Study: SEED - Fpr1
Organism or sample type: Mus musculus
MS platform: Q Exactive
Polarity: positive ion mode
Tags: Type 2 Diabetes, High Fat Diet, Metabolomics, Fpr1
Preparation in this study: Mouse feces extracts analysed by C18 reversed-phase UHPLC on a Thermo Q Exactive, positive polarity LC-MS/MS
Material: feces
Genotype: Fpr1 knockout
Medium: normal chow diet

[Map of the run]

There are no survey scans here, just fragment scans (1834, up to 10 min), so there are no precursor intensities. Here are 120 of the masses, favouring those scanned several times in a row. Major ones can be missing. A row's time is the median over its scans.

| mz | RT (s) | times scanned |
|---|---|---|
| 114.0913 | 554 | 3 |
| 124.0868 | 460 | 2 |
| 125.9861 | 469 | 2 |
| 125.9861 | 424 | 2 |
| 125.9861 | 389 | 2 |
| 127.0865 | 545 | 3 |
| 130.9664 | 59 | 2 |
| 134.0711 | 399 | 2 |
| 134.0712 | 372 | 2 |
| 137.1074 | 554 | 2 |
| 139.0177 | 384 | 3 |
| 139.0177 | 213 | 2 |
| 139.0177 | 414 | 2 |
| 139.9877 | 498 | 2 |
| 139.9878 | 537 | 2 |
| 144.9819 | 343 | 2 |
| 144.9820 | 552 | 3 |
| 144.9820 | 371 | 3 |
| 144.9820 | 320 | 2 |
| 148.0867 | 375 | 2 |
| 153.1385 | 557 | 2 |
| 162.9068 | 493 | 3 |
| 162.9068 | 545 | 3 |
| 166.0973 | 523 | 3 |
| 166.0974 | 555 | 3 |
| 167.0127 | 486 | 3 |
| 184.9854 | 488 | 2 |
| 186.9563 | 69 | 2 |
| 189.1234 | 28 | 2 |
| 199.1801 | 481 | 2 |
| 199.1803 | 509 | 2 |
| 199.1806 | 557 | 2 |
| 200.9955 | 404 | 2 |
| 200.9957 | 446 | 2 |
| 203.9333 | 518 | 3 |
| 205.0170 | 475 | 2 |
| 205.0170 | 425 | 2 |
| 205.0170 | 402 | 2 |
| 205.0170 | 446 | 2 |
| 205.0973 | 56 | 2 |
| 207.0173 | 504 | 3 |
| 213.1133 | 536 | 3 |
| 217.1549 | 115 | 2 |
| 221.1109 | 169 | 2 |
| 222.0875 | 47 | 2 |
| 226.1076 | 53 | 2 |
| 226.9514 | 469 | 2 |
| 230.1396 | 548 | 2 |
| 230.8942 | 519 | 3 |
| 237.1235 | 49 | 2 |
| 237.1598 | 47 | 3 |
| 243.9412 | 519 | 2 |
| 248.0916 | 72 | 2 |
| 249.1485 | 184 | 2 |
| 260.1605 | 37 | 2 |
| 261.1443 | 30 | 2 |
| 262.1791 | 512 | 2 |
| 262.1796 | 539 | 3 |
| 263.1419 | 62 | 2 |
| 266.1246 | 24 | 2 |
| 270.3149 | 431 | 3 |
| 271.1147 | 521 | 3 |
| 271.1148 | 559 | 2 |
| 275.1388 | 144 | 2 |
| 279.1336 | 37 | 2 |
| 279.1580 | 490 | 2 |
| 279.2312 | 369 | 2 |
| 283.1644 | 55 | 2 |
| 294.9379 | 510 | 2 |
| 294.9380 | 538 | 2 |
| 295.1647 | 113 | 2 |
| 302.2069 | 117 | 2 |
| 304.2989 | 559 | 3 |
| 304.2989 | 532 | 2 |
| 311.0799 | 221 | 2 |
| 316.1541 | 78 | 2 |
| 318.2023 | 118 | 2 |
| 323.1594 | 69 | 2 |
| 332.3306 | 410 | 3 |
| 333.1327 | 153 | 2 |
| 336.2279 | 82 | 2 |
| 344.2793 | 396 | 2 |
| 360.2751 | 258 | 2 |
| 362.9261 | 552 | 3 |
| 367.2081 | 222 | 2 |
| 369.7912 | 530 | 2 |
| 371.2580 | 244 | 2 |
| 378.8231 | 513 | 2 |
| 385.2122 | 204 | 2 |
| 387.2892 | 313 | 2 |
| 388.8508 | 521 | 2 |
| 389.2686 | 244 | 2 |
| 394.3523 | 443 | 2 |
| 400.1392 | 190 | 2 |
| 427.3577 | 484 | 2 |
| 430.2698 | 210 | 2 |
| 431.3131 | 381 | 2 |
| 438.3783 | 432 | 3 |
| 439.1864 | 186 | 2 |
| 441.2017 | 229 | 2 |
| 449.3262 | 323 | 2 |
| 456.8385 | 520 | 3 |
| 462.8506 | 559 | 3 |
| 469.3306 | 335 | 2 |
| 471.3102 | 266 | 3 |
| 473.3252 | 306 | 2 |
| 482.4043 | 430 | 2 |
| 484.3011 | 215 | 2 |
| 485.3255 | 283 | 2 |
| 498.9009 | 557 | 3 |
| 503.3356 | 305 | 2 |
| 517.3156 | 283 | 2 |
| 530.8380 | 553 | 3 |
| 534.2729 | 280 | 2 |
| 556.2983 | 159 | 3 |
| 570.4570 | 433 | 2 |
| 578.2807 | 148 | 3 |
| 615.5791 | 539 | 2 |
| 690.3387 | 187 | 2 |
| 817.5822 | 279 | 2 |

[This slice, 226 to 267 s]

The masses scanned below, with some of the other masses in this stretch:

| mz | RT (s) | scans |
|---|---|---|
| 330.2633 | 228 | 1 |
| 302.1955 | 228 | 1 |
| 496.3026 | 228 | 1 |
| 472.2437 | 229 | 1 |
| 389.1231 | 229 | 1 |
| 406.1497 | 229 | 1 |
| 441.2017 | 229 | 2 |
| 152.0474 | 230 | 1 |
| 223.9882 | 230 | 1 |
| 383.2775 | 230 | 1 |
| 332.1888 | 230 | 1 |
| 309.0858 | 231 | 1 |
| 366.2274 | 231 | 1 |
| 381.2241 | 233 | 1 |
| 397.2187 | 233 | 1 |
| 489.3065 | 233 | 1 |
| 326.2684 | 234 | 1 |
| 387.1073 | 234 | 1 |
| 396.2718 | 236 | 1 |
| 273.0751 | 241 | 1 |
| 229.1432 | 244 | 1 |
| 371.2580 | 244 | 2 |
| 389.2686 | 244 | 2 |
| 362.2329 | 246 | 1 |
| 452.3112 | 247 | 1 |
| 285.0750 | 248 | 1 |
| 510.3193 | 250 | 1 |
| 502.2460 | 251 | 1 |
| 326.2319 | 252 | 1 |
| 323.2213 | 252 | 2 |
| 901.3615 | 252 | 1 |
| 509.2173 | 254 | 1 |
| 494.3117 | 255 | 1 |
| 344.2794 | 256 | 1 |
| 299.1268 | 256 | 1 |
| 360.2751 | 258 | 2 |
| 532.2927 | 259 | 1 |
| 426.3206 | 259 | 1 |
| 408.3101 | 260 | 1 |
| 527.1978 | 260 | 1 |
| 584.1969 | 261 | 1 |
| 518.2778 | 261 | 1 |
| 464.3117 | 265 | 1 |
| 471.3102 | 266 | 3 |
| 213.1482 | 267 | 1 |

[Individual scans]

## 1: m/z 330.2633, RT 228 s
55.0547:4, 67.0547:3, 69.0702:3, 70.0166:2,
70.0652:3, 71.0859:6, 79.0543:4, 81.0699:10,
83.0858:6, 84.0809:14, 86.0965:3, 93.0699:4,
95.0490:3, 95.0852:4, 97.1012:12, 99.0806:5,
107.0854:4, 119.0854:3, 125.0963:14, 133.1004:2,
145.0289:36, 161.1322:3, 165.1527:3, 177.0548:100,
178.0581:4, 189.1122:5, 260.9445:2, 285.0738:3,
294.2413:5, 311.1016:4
Ion formula probably C18H36NO4+.

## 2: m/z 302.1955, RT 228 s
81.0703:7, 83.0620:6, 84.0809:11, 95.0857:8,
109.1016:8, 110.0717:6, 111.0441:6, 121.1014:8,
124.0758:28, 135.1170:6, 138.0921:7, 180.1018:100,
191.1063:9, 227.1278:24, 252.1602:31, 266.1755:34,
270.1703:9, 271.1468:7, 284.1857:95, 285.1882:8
Ion C15H28NO5+, likely [M+H]+ of C15H27NO5; structure open. Confidence 0.74.
Peak formulas, by exact mass: 81.0703 C6H9+; 84.0809 C5H10N+; 95.0857 C7H11+; 109.1016 C8H13+; 111.0441 C6H7O2+; 121.1014 C9H13+; 124.0758 C7H10NO+; 135.1170 C10H15+; 138.0921 C8H12NO+; 191.1063 C12H15O2+; 227.1278 C12H19O4+ (loss of C3H9NO); 252.1602 C14H22NO3+; 266.1755 C15H24NO3+ (loss of 2 H2O); 270.1703 C14H24NO4+ (loss of CH4O); 284.1857 C15H26NO4+ (loss of H2O)

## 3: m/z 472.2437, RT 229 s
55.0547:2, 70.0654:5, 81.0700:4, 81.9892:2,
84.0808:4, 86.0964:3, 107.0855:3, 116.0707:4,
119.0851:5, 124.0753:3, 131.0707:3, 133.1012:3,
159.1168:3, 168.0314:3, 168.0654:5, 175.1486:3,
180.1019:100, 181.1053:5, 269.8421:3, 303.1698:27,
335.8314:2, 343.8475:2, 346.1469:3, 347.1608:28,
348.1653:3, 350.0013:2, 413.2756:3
Ion formula probably C25H34N3O6+. This spectrum alone may not be enough to confirm it. Confidence 0.70.
Peak formulas, by exact mass: 70.0654 C4H8N+; 119.0851 C9H11+; 168.0654 C8H10NO3+; 180.1019 C10H14NO2+; 303.1698 C17H23N2O3+; 347.1608 C18H23N2O5+
Possible structures for C25H33N3O6 [M+H]+ (probability): 12% O=C(C=Cc1ccc(O)c(O)c1)NCCCCNCCCNC(=O)CCc1ccc(O)c(O)c1; 3% NCCCCN(CCCNC(=O)CCc1ccc(O)c(O)c1)C(=O)C=Cc1ccc(O)c(O)c1 (in silico); 85% none of these

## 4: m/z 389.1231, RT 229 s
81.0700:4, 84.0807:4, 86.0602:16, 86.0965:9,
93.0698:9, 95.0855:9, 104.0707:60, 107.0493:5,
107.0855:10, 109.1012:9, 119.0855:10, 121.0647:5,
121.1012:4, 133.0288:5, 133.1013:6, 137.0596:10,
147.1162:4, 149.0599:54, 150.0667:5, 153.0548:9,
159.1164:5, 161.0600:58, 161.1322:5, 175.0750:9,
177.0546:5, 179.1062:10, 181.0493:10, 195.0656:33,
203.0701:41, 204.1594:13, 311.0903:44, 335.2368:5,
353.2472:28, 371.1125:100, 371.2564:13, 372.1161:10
Ion C20H21O8+, likely [M+H]+ of C20H20O8; structure open. Confidence 0.90.
Peak formulas, by exact mass: 93.0698 C7H9+; 95.0855 C7H11+; 107.0493 C7H7O+; 107.0855 C8H11+; 109.1012 C8H13+; 119.0855 C9H11+; 121.0647 C8H9O+; 121.1012 C9H13+; 133.0288 C8H5O2+; 133.1013 C10H13+; 137.0596 C8H9O2+; 149.0599 C9H9O2+; 153.0548 C8H9O3+; 159.1164 C12H15+; 161.0600 C10H9O2+; 161.1322 C12H17+; 175.0750 C11H11O2+; 177.0546 C10H9O3+; 179.1062 C11H15O2+; 181.0493 C9H9O4+; 195.0656 C10H11O4+; 203.0701 C12H11O3+; 311.0903 C18H15O5+ (loss of C2H6O3); 371.1125 C20H19O7+ (loss of H2O)

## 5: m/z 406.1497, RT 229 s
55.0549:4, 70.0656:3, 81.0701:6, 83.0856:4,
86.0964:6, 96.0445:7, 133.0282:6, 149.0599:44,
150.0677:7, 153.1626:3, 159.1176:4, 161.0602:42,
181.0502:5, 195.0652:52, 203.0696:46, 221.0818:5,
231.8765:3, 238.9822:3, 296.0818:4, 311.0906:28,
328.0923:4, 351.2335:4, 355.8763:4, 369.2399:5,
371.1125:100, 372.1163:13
Appears at about the same time as scan 4, and the two masses fit one molecule, C20H20O8, as [M+H]+ there and [M+NH4]+ here. The ion is then C20H24NO8+.
Peak formulas, by exact mass: 55.0549 C4H7+; 81.0701 C6H9+; 133.0282 C8H5O2+; 149.0599 C9H9O2+; 161.0602 C10H9O2+; 181.0502 C9H9O4+; 195.0652 C10H11O4+; 203.0696 C12H11O3+; 221.0818 C12H13O4+; 311.0906 C18H15O5+; 371.1125 C20H19O7+ (loss of H2O + NH3)

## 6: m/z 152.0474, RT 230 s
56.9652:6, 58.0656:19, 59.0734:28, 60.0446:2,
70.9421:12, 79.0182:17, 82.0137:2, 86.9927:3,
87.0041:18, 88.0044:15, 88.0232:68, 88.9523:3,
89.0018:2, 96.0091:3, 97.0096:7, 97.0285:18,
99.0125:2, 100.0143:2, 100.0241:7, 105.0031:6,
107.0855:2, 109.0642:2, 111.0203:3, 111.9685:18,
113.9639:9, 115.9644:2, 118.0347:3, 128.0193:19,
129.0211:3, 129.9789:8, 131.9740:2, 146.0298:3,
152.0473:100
Ion formula probably C6H11KNO+. This ion alone may not settle the call.

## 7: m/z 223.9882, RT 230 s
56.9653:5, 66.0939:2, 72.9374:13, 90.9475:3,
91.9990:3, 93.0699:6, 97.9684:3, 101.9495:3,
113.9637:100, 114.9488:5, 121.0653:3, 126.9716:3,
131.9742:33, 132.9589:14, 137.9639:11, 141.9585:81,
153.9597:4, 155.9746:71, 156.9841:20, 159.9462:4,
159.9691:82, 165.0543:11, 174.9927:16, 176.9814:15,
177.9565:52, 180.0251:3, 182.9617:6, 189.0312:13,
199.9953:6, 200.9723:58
Likely inorganic or metal-containing ion. Confidence 0.80.

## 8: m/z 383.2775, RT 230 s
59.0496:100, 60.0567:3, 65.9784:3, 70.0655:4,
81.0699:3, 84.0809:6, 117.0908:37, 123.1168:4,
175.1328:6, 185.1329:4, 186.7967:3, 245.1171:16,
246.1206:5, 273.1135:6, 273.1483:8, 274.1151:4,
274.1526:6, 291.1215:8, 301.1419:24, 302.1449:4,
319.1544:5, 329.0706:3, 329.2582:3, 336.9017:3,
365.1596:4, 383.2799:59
Small ions: 84.0809 C5H10N+, 59.0496 C3H7O+. Formula candidates: C22H39O5+ 0.10. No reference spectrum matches.

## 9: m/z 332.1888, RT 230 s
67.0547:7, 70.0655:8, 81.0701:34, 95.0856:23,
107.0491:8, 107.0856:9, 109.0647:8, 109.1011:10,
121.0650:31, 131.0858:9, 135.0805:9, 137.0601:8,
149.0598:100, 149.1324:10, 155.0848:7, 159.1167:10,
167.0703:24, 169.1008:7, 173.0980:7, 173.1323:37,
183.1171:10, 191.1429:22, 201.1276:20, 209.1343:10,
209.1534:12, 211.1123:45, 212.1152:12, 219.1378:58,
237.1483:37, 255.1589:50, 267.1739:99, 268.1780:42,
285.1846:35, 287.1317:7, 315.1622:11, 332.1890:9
Ion formula probably C16H30NO4S+. This scan alone may not settle the call. Confidence 0.89.
Peak formulas, by exact mass: 67.0547 C5H7+; 81.0701 C6H9+; 95.0856 C7H11+; 107.0491 C7H7O+; 107.0856 C8H11+; 109.0647 C7H9O+; 109.1011 C8H13+; 121.0650 C8H9O+; 131.0858 C10H11+; 135.0805 C9H11O+; 137.0601 C8H9O2+; 149.0598 C9H9O2+; 149.1324 C11H17+; 155.0848 C12H11+; 159.1167 C12H15+; 167.0703 C9H11O3+; 169.1008 C13H13+; 173.1323 C13H17+; 183.1171 C14H15+; 191.1429 C13H19O+; 201.1276 C14H17O+; 209.1534 C13H21O2+; 219.1378 C14H19O2+; 237.1483 C14H21O3+; 255.1589 C14H23O4+ (loss of C2H7NS); 287.1317 C14H23O4S+ (loss of C2H7N); 315.1622 C16H27O4S+ (loss of NH3); 332.1890 precursor

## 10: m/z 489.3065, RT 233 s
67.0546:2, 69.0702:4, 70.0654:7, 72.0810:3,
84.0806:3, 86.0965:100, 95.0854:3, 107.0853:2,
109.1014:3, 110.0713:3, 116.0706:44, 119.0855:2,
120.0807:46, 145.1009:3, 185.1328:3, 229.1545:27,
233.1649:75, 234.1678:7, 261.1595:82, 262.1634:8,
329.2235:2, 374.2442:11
Ion C26H41N4O5+, likely [M+H]+ of C26H40N4O5; structure open. Confidence 0.98. Likely class: Polypeptides.
Peak formulas, by exact mass: 70.0654 C4H8N+; 86.0965 C5H12N+; 116.0706 C5H10NO2+; 120.0807 C8H10N+; 229.1545 C11H21N2O3+; 233.1649 C14H21N2O+; 261.1595 C15H21N2O2+; 374.2442 C21H32N3O3+
Possible structures for C26H40N4O5 [M+H]+ (probability): 9% CCC(C)C(N)C(=O)NC(Cc1ccccc1)C(=O)NC(C(=O)N1CCCC1C(=O)O)C(C)CC (in silico); 3% CCC(C)C(N)C(=O)NC(Cc1ccccc1)C(=O)NC(CC(C)C)C(=O)N1CCCC1C(=O)O (in silico); 3% CCC(C)C(NC(=O)C(Cc1ccccc1)NC(=O)C(N)CC(C)C)C(=O)N1CCCC1C(=O)O (in silico); 85% none of these

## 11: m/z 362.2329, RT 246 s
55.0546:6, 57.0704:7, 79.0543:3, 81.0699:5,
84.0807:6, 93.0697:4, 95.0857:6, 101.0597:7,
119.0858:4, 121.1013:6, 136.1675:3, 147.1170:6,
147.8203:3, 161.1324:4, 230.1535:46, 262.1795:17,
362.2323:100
Composition C21H32NO4+; not identified further. Confidence 0.99.
Peak formulas, by exact mass: 55.0546 C4H7+; 57.0704 C4H9+; 79.0543 C6H7+; 81.0699 C6H9+; 84.0807 C5H10N+; 93.0697 C7H9+; 95.0857 C7H11+; 101.0597 C5H9O2+; 119.0858 C9H11+; 121.1013 C9H13+; 147.1170 C11H15+; 161.1324 C12H17+; 230.1535 C15H20NO+; 262.1795 C16H24NO2+; 362.2323 precursor

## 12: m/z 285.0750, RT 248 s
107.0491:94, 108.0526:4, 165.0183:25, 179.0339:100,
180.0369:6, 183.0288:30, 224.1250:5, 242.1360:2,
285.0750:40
Composition C16H13O5+; not identified further. Confidence 0.96.
Peak formulas, by exact mass: 107.0491 C7H7O+; 165.0183 C8H5O4+; 179.0339 C9H7O4+; 183.0288 C8H7O5+; 285.0750 precursor
Possible structures (probability): 7% O=C1c2ccc3c(c2OC1Cc1ccc(O)cc1)OCO3 as [M+H]+; 4% O=C1c2c(cc(O)c(O)c2O)OCC1Cc1ccc(O)cc1 as [M+H-H2O]+; 89% none of these

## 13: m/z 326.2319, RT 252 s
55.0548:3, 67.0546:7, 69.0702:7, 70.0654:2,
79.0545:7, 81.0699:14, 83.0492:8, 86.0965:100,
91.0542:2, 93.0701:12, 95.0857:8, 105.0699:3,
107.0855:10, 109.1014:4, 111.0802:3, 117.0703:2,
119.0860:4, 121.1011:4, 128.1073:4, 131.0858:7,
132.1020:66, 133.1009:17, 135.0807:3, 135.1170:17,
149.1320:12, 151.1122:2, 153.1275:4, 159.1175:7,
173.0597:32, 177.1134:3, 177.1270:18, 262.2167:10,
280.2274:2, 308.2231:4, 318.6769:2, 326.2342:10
Composition C18H32NO4+; not identified further. Confidence 1.00. Likely class: Carboxylic acids and derivatives.
Peak formulas, by exact mass: 67.0546 C5H7+; 69.0702 C5H9+; 79.0545 C6H7+; 81.0699 C6H9+; 83.0492 C5H7O+; 86.0965 C5H12N+; 93.0701 C7H9+; 95.0857 C7H11+; 107.0855 C8H11+; 119.0860 C9H11+; 121.1011 C9H13+; 128.1073 C7H14NO+; 131.0858 C10H11+; 132.1020 C6H14NO2+; 133.1009 C10H13+; 135.1170 C10H15+; 149.1320 C11H17+; 159.1175 C12H15+; 173.0597 C11H9O2+; 177.1270 C12H17O+; 262.2167 C17H28NO+ (loss of CH2O2 + H2O); 326.2342 precursor
Possible structures for C18H31NO4 [M+H]+ (probability): 21% N-<9,10-dihydrojasmonoyl>-(S)-isoleucine, CCCCCC1C(=O)CCC1CC(=O)NC(C(=O)O)C(C)CC; 79% none of these

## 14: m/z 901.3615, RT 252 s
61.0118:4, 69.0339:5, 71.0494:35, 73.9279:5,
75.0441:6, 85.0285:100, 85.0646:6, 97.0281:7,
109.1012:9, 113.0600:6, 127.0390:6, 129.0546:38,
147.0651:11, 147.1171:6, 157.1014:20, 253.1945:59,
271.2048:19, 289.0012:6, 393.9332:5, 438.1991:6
Small ions: 157.1014 C12H13+, 147.1171 C11H15+, 129.0546 C6H9O3+, 127.0390 C6H7O3+, 113.0600 C6H9O2+, 109.1012 C8H13+, 85.0285 C4H5O2+, 75.0441 C3H7O2+, 71.0494 C4H7O+, 69.0339 C4H5O+. No formula scored well. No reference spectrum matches.

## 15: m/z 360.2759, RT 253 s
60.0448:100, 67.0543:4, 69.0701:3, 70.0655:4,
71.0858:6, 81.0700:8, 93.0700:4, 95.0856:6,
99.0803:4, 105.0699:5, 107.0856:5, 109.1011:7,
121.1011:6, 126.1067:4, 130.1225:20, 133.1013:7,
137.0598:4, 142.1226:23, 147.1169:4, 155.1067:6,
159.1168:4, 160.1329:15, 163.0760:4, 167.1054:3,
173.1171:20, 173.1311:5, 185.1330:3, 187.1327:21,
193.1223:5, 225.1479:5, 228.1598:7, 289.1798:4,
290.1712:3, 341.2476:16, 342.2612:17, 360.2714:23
Ion C19H38NO5+, likely [M+H]+ of C19H37NO5; structure open. Confidence 0.82.
Peak formulas, by exact mass: 60.0448 C2H6NO+; 71.0858 C5H11+; 81.0700 C6H9+; 95.0856 C7H11+; 99.0803 C6H11O+; 105.0699 C8H9+; 107.0856 C8H11+; 109.1011 C8H13+; 121.1011 C9H13+; 130.1225 C7H16NO+; 133.1013 C10H13+; 137.0598 C8H9O2+; 142.1226 C8H16NO+; 155.1067 C9H15O2+; 159.1168 C12H15+; 160.1329 C8H18NO2+; 163.0760 C10H11O2+; 173.1171 C9H17O3+; 187.1327 C10H19O3+; 193.1223 C12H17O2+; 228.1598 C12H22NO3+; 360.2714 precursor

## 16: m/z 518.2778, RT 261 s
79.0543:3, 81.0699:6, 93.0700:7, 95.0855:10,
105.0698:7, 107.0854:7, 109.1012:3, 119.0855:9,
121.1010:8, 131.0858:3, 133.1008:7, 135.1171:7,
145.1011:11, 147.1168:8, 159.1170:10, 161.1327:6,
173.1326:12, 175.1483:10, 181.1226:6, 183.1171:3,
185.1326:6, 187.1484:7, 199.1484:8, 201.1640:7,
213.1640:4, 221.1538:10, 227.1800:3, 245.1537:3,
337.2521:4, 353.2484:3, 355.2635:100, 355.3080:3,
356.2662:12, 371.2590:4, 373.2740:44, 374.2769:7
Small ions: 173.1326 C13H17+, 161.1327 C12H17+, 159.1170 C12H15+, 147.1168 C11H15+, 145.1011 C11H13+, 135.1171 C10H15+, 133.1008 C10H13+, 121.1010 C9H13+, 119.0855 C9H11+, 107.0854 C8H11+, 105.0698 C8H9+, 95.0855 C7H11+, 93.0700 C7H9+, 81.0699 C6H9+. No formula scored well. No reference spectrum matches.

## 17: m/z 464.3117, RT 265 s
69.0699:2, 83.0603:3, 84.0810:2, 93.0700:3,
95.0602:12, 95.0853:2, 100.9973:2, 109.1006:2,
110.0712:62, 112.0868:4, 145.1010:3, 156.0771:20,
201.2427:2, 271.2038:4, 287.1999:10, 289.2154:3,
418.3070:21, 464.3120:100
Composition C25H42N3O5+; not identified further. Confidence 0.98. Likely class: Carboxylic acids and derivatives.
Peak formulas, by exact mass: 69.0699 C5H9+; 83.0603 C4H7N2+; 93.0700 C7H9+; 95.0602 C5H7N2+; 110.0712 C5H8N3+; 112.0868 C5H10N3+; 145.1010 C11H13+; 156.0771 C6H10N3O2+; 287.1999 C19H27O2+; 289.2154 C19H29O2+; 418.3070 C24H40N3O3+ (loss of CH2O2); 464.3120 precursor

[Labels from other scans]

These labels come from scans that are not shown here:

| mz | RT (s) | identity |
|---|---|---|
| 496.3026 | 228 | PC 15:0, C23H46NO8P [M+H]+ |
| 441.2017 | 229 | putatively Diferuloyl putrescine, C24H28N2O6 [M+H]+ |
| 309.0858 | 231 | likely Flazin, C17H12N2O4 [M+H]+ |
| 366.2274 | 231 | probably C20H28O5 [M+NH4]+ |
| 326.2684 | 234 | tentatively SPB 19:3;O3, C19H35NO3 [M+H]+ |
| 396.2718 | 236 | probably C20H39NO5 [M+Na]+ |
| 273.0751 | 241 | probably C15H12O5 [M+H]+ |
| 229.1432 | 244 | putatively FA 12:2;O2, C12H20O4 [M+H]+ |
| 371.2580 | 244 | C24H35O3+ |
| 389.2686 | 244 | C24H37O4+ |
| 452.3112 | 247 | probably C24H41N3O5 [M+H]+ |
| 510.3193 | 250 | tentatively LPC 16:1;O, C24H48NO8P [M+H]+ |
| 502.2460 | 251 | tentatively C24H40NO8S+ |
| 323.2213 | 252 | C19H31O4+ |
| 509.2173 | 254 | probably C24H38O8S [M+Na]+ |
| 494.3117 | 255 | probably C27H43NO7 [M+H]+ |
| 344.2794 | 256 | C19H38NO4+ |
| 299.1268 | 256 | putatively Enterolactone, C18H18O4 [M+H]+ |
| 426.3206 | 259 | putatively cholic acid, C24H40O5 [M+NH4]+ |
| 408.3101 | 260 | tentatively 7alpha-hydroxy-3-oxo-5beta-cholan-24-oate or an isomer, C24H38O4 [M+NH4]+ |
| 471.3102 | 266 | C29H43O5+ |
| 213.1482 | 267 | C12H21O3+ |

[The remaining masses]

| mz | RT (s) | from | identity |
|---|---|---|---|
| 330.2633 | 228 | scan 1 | tentatively C18H36NO4+ |
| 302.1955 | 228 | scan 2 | probably C15H27NO5 [M+H]+ |
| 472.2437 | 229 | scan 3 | tentatively C25H34N3O6+ |
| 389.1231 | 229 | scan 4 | probably C20H20O8 [M+H]+ |
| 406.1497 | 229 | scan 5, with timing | probably [M+NH4]+ of the molecule that gives 389.1231 (C20H20O8) |
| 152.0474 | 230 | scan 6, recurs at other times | tentatively C6H11KNO+ (perhaps background, or a peak's tail) |
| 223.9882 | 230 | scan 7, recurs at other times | probably an inorganic or metal-containing ion (perhaps background, or a peak's tail) |
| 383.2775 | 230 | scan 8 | unknown |
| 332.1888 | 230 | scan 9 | tentatively C16H30NO4S+ |
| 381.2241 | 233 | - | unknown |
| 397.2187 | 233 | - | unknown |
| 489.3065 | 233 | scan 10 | probably C26H40N4O5 [M+H]+ |
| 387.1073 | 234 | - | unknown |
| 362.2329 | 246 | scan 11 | C21H32NO4+ |
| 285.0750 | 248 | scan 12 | C16H13O5+ |
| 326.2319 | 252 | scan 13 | C18H32NO4+ |
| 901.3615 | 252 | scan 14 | unknown |
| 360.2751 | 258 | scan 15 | probably C19H37NO5 [M+H]+ |
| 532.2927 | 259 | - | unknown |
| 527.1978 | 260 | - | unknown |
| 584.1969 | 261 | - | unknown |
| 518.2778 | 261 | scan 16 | unknown |
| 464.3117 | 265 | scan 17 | C25H42N3O5+ |

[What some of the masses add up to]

- At 229 s, 2 masses probably come from one molecule, C20H20O8: 389.1231 [M+H]+ and 406.1497 [M+NH4]+.